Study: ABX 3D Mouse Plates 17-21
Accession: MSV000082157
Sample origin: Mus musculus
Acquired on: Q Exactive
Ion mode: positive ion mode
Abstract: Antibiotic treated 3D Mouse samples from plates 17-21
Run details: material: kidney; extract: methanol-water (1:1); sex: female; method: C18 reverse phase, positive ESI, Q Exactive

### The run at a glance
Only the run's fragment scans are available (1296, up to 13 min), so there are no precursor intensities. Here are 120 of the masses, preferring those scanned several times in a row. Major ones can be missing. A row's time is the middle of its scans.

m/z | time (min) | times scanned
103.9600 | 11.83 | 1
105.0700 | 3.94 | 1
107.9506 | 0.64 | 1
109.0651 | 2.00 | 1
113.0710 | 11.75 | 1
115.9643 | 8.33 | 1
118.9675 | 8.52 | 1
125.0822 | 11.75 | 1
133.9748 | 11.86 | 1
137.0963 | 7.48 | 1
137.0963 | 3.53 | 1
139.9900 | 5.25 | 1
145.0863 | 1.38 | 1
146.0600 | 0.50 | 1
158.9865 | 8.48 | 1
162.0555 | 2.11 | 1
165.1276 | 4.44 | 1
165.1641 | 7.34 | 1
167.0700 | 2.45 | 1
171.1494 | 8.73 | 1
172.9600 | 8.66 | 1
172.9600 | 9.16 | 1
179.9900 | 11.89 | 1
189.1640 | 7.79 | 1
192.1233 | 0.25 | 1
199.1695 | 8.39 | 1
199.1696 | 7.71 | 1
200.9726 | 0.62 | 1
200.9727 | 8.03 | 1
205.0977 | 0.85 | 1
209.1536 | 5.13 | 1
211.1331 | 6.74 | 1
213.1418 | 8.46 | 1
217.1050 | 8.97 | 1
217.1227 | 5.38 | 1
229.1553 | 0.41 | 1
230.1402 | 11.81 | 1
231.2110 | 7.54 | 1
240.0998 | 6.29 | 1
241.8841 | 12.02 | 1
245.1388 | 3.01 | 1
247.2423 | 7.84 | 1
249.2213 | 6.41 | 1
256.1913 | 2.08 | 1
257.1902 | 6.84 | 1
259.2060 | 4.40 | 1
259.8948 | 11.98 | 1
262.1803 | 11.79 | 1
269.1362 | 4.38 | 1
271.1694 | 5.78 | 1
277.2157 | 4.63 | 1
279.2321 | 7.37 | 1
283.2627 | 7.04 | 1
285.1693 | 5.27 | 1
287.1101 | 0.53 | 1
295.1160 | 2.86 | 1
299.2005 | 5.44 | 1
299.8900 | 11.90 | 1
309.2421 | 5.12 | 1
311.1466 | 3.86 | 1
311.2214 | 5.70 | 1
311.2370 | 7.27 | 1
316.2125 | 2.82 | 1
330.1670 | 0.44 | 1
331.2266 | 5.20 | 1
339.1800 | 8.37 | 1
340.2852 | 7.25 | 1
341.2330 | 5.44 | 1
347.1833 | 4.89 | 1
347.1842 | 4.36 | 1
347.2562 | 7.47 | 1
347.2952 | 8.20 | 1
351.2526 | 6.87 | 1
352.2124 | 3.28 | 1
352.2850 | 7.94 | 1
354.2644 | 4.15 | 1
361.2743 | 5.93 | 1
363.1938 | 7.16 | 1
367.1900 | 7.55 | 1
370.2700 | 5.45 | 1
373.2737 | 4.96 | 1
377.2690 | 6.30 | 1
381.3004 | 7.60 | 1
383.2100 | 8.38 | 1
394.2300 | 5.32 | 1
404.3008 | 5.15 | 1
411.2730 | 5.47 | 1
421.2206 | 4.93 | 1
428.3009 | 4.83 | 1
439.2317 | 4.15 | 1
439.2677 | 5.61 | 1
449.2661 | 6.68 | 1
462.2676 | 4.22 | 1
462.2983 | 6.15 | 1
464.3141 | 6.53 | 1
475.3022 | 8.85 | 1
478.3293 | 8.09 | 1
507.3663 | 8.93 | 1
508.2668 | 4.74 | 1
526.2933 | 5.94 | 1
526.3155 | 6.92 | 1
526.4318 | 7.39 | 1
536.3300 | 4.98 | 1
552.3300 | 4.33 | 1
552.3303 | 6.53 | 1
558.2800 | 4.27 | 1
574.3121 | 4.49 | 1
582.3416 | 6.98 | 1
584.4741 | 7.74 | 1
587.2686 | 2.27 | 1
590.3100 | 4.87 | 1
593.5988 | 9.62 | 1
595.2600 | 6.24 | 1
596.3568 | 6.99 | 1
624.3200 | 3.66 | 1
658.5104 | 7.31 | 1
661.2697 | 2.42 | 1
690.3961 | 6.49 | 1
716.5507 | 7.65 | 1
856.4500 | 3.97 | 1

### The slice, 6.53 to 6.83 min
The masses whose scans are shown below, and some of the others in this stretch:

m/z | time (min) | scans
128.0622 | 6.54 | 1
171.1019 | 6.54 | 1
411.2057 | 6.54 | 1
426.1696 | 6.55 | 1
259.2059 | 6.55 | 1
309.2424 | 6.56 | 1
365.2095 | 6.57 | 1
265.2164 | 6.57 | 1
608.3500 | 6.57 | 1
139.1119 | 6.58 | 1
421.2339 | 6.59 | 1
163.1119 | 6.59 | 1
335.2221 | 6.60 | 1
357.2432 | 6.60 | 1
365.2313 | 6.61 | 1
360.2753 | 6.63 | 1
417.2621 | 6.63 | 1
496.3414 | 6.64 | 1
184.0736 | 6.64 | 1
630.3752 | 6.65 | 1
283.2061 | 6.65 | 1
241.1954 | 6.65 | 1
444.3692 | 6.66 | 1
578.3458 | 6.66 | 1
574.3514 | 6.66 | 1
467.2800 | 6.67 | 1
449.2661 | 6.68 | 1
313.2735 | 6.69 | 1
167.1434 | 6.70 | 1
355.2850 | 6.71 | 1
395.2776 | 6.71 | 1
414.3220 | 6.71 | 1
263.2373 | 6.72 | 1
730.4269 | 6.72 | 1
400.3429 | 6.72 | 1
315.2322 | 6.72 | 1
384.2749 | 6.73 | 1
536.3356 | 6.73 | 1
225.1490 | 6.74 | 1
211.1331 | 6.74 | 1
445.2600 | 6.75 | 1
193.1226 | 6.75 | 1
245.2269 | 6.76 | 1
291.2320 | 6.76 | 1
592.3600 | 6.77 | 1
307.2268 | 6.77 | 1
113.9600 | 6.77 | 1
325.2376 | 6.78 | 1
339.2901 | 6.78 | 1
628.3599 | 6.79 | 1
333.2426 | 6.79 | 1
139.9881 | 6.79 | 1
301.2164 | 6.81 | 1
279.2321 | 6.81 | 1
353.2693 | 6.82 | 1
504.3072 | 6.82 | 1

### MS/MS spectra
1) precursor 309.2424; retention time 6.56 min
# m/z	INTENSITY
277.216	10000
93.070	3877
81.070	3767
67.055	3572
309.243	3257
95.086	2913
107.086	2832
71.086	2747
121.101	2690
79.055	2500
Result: Tentatively the lipid FA 18:3;O methyl ester (C19H32O3, [M+H]+).
Assigned peaks: 67.055 = C5H7+ | 71.086 = C5H11+ | 79.055 = C6H7+ | 81.070 = C6H9+ | 93.070 = C7H9+ | 95.086 = C7H11+ | 107.086 = C8H11+ | 121.101 = C9H13+ | 277.216 = C18H29O2+ | 309.243 = C19H33O3+ precursor

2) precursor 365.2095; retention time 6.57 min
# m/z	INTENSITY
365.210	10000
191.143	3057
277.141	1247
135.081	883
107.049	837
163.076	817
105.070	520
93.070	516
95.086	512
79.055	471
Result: Ion formula probably C22H30NaO3+.
Possible structures for C22H30O3 [M+Na]+ (probability): megestrol, CC(=O)C1(O)CCC2C3C=C(C)C4=CC(=O)CCC4(C)C3CCC21C 0.12 | Trimegestone, CC(O)C(=O)C1(C)CCC2C3CCC4=CC(=O)CCC4=C3CCC21C 0.07 | C=C1CC2C(CCC3(C)C2CCC3(O)C(C)=O)C2(C)CCC(=O)C=C12 0.06 | other 0.75
Assigned peaks: 79.055 = C6H7+ | 93.070 = C7H9+ | 95.086 = C7H11+ | 105.070 = C8H9+ | 107.049 = C7H7O+ | 135.081 = C9H11O+ | 163.076 = C10H11O2+ | 191.143 = C13H19O+ | 365.210 = C22H30NaO3+ precursor

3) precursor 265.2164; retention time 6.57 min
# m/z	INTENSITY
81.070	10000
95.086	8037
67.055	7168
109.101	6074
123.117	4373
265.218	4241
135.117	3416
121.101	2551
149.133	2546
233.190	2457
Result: Ion formula C17H29O2+; adduct and structure open.
Assigned peaks: 67.055 = C5H7+ | 81.070 = C6H9+ | 95.086 = C7H11+ | 109.101 = C8H13+ | 121.101 = C9H13+ | 123.117 = C9H15+ | 135.117 = C10H15+ | 149.133 = C11H17+ | 233.190 = C16H25O+ | 265.218 = C17H29O2+ precursor

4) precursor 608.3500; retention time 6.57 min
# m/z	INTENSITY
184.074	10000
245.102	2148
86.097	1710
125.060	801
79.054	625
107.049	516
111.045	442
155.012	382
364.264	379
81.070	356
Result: Low-mass fragments fit 125.060 C7H9O2+, 107.049 C7H7O+, 86.097 C5H12N+, 79.054 C6H7+.

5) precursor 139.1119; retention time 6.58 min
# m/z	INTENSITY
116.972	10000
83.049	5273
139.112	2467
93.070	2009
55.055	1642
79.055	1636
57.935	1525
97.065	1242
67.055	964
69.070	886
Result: C9H15O+; most likely C9H14O as [M+H]+. No structure assigned.
Possible structures for C9H14O [M+H]+ (probability): 2,4-Nonadienal, CCCCC=CC=CC=O 0.27 | 7-methylocta-2,4-dienal, CC(C)CC=CC=CC=O 0.03 | other 0.70
Assigned peaks: 55.055 = C4H7+ | 67.055 = C5H7+ | 69.070 = C5H9+ | 79.055 = C6H7+ | 83.049 = C5H7O+ | 93.070 = C7H9+ | 97.065 = C6H9O+ | 139.112 = C9H15O+ precursor

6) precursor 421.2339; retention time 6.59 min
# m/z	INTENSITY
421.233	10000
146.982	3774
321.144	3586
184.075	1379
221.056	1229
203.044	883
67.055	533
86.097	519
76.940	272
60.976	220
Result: Low-mass fragments fit 86.097 C5H12N+, 67.055 C5H7+.

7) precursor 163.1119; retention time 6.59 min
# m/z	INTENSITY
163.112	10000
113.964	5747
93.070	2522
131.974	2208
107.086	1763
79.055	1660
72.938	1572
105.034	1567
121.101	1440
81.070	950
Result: Ion formula probably C11H15O+.
Possible structures for C11H16O2 [M+H-H2O]+ (probability): Dihydroactinidiolide, CC1(C)CCCC2(C)OC(=O)C=C12 0.14 | other 0.86
Assigned peaks: 79.055 = C6H7+ | 81.070 = C6H9+ | 93.070 = C7H9+ | 105.034 = C7H5O+ | 107.086 = C8H11+ | 121.101 = C9H13+ | 163.112 = C11H15O+ precursor

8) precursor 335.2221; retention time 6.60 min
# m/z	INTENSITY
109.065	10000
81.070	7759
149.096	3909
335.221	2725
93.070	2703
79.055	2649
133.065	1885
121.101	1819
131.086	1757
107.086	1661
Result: Level 3: related to FA 18:4;O, with +C2H2O (+42.0106 Da). That gives C20H30O4 ([M+H]+). Treat the relationship as a lead only.
Assigned peaks: 79.055 = C6H7+ | 81.070 = C6H9+ | 93.070 = C7H9+ | 107.086 = C8H11+ | 109.065 = C7H9O+ | 121.101 = C9H13+ | 131.086 = C10H11+ | 133.065 = C9H9O+ | 149.096 = C10H13O+ | 335.221 = C20H31O4+ precursor

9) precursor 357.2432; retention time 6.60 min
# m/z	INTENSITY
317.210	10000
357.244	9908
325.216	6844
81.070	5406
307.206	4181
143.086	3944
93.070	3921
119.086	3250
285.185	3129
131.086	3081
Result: Ion formula C23H33O3+; adduct and structure open.
Assigned peaks: 81.070 = C6H9+ | 93.070 = C7H9+ | 119.086 = C9H11+ | 131.086 = C10H11+ | 143.086 = C11H11+ | 285.185 = C19H25O2+ | 307.206 = C22H27O+ | 325.216 = C22H29O2+ | 357.244 = C23H33O3+ precursor

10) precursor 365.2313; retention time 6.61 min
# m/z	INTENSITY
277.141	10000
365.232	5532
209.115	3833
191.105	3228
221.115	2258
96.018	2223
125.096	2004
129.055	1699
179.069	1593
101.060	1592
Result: Ion formula probably C21H33O5+. A better scan would help confirm this.

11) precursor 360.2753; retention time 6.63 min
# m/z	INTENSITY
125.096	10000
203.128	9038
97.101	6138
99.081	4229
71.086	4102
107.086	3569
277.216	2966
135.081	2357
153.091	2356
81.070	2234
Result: Ion formula probably C19H38NO5+.
Assigned peaks: 71.086 = C5H11+ | 81.070 = C6H9+ | 97.101 = C7H13+ | 99.081 = C6H11O+ | 107.086 = C8H11+ | 125.096 = C8H13O+ | 135.081 = C9H11O+ | 153.091 = C9H13O2+ | 203.128 = C10H19O4+ | 277.216 = C18H29O2+

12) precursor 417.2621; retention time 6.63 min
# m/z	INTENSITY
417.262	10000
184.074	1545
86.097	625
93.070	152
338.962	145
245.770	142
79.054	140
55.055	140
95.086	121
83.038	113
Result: Low-mass fragments fit 95.086 C7H11+, 93.070 C7H9+, 86.097 C5H12N+, 79.054 C6H7+, 55.055 C4H7+.

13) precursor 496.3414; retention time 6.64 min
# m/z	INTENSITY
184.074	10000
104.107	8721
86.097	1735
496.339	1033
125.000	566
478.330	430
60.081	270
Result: LPC 16:0, C24H50NO7P, [M+H]+; lysophosphatidylcholine by its class-specific fragments.
Assigned peaks: 86.097 = C5H12N+ | 104.107 = C5H14NO+ | 125.000 = C2H6O4P+ | 184.074 = C5H15NO4P+ | 478.330 = C24H49NO6P+ | 496.339 = C24H51NO7P+ precursor

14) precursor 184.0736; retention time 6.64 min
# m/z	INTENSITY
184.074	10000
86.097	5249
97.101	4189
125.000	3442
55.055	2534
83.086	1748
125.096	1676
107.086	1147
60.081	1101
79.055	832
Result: Phosphocholine, C[N+](C)(C)CCOP(=O)([O-])O; C5H15NO4P, [M]+. No standard was run. A better scan would help confirm this.
Possible structures for C5H14NO4P [M]+ (probability): Phosphocholine, C[N+](C)(C)CCOP(=O)([O-])O 0.90 | other 0.10
Assigned peaks: 55.055 = C4H7+ | 60.081 = C3H10N+ protonated trimethylamine | 86.097 = C5H12N+ | 125.000 = C2H6O4P+ | 184.074 = C5H15NO4P+ precursor

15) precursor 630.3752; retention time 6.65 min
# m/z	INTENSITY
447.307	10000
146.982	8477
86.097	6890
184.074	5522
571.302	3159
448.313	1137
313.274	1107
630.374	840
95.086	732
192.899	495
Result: Tentatively the lipid PC 22:1;O (C30H58NO9P, [M+Na]+).
Assigned peaks: 86.097 = C5H12N+ | 95.086 = C7H11+ | 146.982 = C2H5NaO4P+ | 313.274 = C19H37O3+ | 447.307 = C25H44NaO5+ | 571.302 = C27H49NaO9P+ | 630.374 = C30H58NNaO9P+ precursor

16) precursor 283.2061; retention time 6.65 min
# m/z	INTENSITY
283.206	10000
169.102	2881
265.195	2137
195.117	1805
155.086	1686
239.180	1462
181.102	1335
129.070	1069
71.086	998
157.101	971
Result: Ion formula C20H27O+; adduct and structure open.
Assigned peaks: 71.086 = C5H11+ | 129.070 = C10H9+ | 155.086 = C12H11+ | 157.101 = C12H13+ | 169.102 = C13H13+ | 181.102 = C14H13+ | 195.117 = C15H15+ | 239.180 = C18H23+ | 265.195 = C20H25+ | 283.206 = C20H27O+ precursor

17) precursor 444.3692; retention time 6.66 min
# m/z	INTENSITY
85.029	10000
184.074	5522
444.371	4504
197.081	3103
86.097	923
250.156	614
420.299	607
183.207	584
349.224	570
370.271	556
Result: Level 3: CAR 18:0;O | C25H49NO5 | [M+H]+.
Assigned peaks: 85.029 = C4H5O2+ | 86.097 = C5H12N+ | 197.081 = C10H13O4+ | 444.371 = C25H50NO5+ precursor

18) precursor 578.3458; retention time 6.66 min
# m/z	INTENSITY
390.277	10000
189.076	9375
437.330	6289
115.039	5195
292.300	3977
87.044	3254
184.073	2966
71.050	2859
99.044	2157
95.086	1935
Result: Ion formula probably C28H53NO9P+.
Assigned peaks: 71.050 = C4H7O+ | 87.044 = C4H7O2+ | 95.086 = C7H11+ | 99.044 = C5H7O2+ | 115.039 = C5H7O3+ | 184.073 = C5H15NO4P+ | 189.076 = C8H13O5+ | 292.300 = C20H38N+ | 390.277 = C20H41NO4P+

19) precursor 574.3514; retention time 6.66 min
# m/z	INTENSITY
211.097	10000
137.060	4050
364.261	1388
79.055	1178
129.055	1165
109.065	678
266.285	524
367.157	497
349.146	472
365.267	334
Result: Low-mass fragments fit 129.055 C6H9O3+, 109.065 C7H9O+, 79.055 C6H7+.

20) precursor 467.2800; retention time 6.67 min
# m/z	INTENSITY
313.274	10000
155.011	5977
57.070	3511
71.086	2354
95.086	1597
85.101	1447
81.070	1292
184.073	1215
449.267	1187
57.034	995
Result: Ion formula probably C22H44O8P+. Class: Glycerophospholipids.
Assigned peaks: 57.034 = C3H5O+ | 57.070 = C4H9+ | 71.086 = C5H11+ | 81.070 = C6H9+ | 85.101 = C6H13+ | 95.086 = C7H11+ | 155.011 = C3H8O5P+ | 313.274 = C19H37O3+ | 449.267 = C22H42O7P+

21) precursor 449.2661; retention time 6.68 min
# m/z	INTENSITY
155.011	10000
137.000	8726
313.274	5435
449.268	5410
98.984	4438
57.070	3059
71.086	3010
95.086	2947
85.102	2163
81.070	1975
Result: Tentative formulas, best first: C22H42O7P+, score 0.26. Low-mass fragments fit 95.086 C7H11+, 85.102 C6H13+, 81.070 C6H9+, 71.086 C5H11+, 57.070 C4H9+.

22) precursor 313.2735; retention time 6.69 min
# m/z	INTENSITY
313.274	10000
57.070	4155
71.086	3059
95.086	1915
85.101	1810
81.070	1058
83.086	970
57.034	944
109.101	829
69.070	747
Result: Ion formula C19H37O3+; adduct and structure open. Class: Glycerolipids.
Assigned peaks: 57.034 = C3H5O+ | 57.070 = C4H9+ | 69.070 = C5H9+ | 71.086 = C5H11+ | 81.070 = C6H9+ | 83.086 = C6H11+ | 85.101 = C6H13+ | 95.086 = C7H11+ | 109.101 = C8H13+ | 313.274 = C19H37O3+ precursor

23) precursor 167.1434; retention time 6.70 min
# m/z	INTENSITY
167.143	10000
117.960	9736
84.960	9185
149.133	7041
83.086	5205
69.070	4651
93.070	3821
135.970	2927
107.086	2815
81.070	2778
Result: Ion formula C11H19O+; adduct and structure open.
Assigned peaks: 69.070 = C5H9+ | 81.070 = C6H9+ | 83.086 = C6H11+ | 93.070 = C7H9+ | 107.086 = C8H11+ | 149.133 = C11H17+ | 167.143 = C11H19O+ precursor

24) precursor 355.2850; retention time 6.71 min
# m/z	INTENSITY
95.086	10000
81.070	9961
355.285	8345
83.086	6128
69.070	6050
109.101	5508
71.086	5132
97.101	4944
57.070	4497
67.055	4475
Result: C21H39O4+; most likely C21H38O4 as [M+H]+. No structure assigned.
Assigned peaks: 57.070 = C4H9+ | 67.055 = C5H7+ | 69.070 = C5H9+ | 71.086 = C5H11+ | 81.070 = C6H9+ | 83.086 = C6H11+ | 95.086 = C7H11+ | 97.101 = C7H13+ | 109.101 = C8H13+ | 355.285 = C21H39O4+ precursor

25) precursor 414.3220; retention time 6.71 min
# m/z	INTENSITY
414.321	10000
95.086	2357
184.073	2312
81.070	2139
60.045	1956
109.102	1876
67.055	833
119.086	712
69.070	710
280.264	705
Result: Low-mass fragments fit 119.086 C9H11+, 109.102 C8H13+, 95.086 C7H11+, 81.070 C6H9+, 69.070 C5H9+, 67.055 C5H7+, 60.045 C2H6NO+.

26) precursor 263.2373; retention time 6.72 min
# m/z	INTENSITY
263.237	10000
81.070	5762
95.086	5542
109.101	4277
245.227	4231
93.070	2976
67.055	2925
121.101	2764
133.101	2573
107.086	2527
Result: Ion formula C18H31O+; adduct and structure open.
Assigned peaks: 67.055 = C5H7+ | 81.070 = C6H9+ | 93.070 = C7H9+ | 95.086 = C7H11+ | 107.086 = C8H11+ | 109.101 = C8H13+ | 121.101 = C9H13+ | 133.101 = C10H13+ | 245.227 = C18H29+ | 263.237 = C18H31O+ precursor

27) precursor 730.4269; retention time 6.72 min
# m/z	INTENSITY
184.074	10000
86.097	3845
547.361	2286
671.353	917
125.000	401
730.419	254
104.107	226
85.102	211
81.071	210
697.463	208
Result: Ion formula probably C35H66NNaO11P+.
Assigned peaks: 86.097 = C5H12N+ | 671.353 = C32H57NaO11P+ | 730.419 = C35H66NNaO11P+ precursor

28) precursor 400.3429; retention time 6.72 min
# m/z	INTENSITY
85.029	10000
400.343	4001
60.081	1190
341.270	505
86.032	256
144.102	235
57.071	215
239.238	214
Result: Ion formula C23H46NO4+; adduct and structure open. Class: Fatty Acyls.
Assigned peaks: 60.081 = C3H10N+ | 85.029 = C4H5O2+ | 341.270 = C20H37O4+ | 400.343 = C23H46NO4+ precursor

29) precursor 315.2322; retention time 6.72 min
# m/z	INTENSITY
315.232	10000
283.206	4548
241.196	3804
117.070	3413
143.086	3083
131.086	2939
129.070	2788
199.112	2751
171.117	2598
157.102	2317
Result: Ion formula C21H31O2+; adduct and structure open.
Assigned peaks: 117.070 = C9H9+ | 129.070 = C10H9+ | 131.086 = C10H11+ | 143.086 = C11H11+ | 157.102 = C12H13+ | 171.117 = C13H15+ | 199.112 = C14H15O+ | 241.196 = C18H25+ | 283.206 = C20H27O+ | 315.232 = C21H31O2+ precursor

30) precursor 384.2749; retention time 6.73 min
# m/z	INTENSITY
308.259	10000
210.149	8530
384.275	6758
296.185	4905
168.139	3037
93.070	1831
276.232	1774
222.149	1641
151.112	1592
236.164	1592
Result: Ion formula C21H38NO5+; adduct and structure open.
Assigned peaks: 93.070 = C7H9+ | 151.112 = C10H15O+ | 168.139 = C10H18NO+ | 210.149 = C12H20NO2+ | 222.149 = C13H20NO2+ | 236.164 = C14H22NO2+ | 276.232 = C18H30NO+ | 296.185 = C16H26NO4+ | 308.259 = C19H34NO2+ | 384.275 = C21H38NO5+ precursor

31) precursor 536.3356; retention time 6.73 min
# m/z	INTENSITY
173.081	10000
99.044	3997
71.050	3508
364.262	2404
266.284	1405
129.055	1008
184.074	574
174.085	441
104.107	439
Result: Ion formula C26H51NO8P+; adduct and structure open. Class: Glycerophospholipids.
Assigned peaks: 71.050 = C4H7O+ | 99.044 = C5H7O2+ | 104.107 = C5H14NO+ | 129.055 = C6H9O3+ | 173.081 = C8H13O4+ | 184.074 = C5H15NO4P+ | 266.284 = C18H36N+ | 364.262 = C18H39NO4P+

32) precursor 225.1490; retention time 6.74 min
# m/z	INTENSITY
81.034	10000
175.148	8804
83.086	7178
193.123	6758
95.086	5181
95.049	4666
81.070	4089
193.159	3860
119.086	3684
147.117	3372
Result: C13H21O3+; most likely C13H20O3 as [M+H]+. No structure assigned. Class: Fatty Acyls.
Possible structures for C13H20O3 [M+H]+ (probability): methyl 8-(furan-2-yl)octanoate, COC(=O)CCCCCCCc1ccco1 0.36 | Methyl jasmonate, CCC=CCC1C(=O)CCC1CC(=O)OC 0.03 | other 0.61
Assigned peaks: 81.034 = C5H5O+ | 81.070 = C6H9+ | 83.086 = C6H11+ | 95.049 = C6H7O+ | 95.086 = C7H11+ | 119.086 = C9H11+ | 147.117 = C11H15+ | 193.123 = C12H17O2+

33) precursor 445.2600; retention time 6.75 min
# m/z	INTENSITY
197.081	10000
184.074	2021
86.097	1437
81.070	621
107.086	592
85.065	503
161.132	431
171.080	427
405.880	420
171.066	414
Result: Low-mass fragments fit 107.086 C8H11+, 86.097 C5H12N+, 85.065 C5H9O+, 81.070 C6H9+.

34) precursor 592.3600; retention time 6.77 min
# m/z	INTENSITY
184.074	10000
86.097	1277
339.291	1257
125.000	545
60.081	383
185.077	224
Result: Ion formula probably C29H55NO9P+. Class: Glycerophospholipids.
Assigned peaks: 86.097 = C5H12N+ | 125.000 = C2H6O4P+ | 184.074 = C5H15NO4P+ | 339.291 = C21H39O3+

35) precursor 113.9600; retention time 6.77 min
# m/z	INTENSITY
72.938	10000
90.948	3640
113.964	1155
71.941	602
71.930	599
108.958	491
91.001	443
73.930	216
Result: Reads as inorganic or metal-containing ion.

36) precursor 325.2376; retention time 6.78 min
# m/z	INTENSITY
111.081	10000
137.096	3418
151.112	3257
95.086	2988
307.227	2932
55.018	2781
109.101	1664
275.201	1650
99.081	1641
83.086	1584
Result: Tentatively the lipid FA 18:3;O2 methyl ester (C19H32O4, [M+H]+).
Assigned peaks: 55.018 = C3H3O+ | 83.086 = C6H11+ | 95.086 = C7H11+ | 99.081 = C6H11O+ | 109.101 = C8H13+ | 111.081 = C7H11O+ | 137.096 = C9H13O+ | 151.112 = C10H15O+ | 275.201 = C18H27O2+ | 307.227 = C19H31O3+

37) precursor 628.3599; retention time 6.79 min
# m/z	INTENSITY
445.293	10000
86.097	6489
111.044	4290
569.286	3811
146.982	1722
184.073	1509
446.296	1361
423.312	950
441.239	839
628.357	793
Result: [M+Na]+ of PC 22:2;O, C30H56NO9P.
Assigned peaks: 86.097 = C5H12N+ | 111.044 = C6H7O2+ | 146.982 = C2H5NaO4P+ | 423.312 = C25H43O5+ | 569.286 = C27H47NaO9P+ | 628.357 = C30H56NNaO9P+ precursor

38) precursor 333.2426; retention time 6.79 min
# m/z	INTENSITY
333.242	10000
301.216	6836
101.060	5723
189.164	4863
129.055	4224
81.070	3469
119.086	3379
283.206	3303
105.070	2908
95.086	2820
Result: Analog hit: PGB1 | CCCCCC(O)C=CC1=C(CCCCCCC(=O)O)C(=O)CC1 | [M+H-H2O]+ | delta +14.0157 | +CH2. That gives C21H33O3+. The link is tentative.
Assigned peaks: 81.070 = C6H9+ | 95.086 = C7H11+ | 101.060 = C5H9O2+ | 105.070 = C8H9+ | 119.086 = C9H11+ | 129.055 = C6H9O3+ | 283.206 = C20H27O+ | 301.216 = C20H29O2+ | 333.242 = C21H33O3+ precursor

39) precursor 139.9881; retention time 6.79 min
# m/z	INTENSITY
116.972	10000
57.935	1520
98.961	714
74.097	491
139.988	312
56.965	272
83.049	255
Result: Reads as inorganic or metal-containing ion. A better scan would help confirm this.

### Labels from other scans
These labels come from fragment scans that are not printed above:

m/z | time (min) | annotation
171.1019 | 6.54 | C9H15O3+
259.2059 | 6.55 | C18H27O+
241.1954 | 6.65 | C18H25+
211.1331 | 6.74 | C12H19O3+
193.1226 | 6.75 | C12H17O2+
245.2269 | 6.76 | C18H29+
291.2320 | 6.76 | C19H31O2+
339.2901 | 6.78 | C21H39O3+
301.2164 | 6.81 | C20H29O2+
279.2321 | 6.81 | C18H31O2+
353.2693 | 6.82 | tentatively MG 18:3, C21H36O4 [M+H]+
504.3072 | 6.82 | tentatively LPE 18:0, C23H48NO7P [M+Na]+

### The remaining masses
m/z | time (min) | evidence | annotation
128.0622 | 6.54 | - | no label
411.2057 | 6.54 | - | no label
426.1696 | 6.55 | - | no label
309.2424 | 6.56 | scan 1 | tentatively FA 18:3;O methyl ester, C19H32O3 [M+H]+
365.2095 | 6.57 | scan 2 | tentatively C22H30NaO3+
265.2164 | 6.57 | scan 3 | C17H29O2+
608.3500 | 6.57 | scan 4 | no label
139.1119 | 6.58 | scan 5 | probably C9H14O [M+H]+
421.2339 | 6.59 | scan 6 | no label
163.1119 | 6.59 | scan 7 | tentatively C11H15O+
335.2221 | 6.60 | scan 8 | probably C20H30O4 [M+H]+
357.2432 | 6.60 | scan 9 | C23H33O3+
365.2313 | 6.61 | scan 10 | tentatively C21H33O5+
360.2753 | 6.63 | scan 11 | tentatively C19H38NO5+
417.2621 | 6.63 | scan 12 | no label
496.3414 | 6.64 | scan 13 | LPC 16:0, C24H50NO7P [M+H]+
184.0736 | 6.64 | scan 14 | likely Phosphocholine, C5H15NO4P [M]+
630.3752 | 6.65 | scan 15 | tentatively PC 22:1;O, C30H58NO9P [M+Na]+
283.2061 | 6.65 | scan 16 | C20H27O+
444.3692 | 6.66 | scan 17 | CAR 18:0;O, C25H49NO5 [M+H]+
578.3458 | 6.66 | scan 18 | tentatively C28H53NO9P+
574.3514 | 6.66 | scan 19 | no label
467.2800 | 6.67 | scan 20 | tentatively C22H44O8P+
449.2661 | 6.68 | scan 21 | no label
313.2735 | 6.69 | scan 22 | C19H37O3+
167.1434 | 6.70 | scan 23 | C11H19O+
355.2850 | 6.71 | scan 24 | probably C21H38O4 [M+H]+
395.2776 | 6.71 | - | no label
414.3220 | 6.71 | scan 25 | no label
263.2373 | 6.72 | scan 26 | C18H31O+
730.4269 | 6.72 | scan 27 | tentatively C35H66NNaO11P+
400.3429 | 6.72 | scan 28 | C23H46NO4+
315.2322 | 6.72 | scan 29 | C21H31O2+
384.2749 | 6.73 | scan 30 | C21H38NO5+
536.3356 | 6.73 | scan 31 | C26H51NO8P+
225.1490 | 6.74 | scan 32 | probably C13H20O3 [M+H]+
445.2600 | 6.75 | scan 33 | no label
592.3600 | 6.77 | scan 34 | tentatively C29H55NO9P+
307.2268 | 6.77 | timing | probably [M+H-H2O]+ of the molecule that gives 325.2376 (tentatively FA 18:3;O2 methyl ester)
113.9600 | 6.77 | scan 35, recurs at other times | probably an inorganic or metal-containing ion (perhaps background, or a peak's tail)
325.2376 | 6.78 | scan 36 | tentatively FA 18:3;O2 methyl ester, C19H32O4 [M+H]+
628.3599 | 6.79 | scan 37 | PC 22:2;O, C30H56NO9P [M+Na]+
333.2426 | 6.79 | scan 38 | C21H33O3+
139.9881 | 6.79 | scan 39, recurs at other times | probably an inorganic or metal-containing ion (perhaps background, or a peak's tail)

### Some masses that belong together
- At 6.78 min, 2 masses probably come from one molecule, tentatively FA 18:3;O2 methyl ester (C19H32O4): 325.2376 [M+H]+ and 307.2268 [M+H-H2O]+.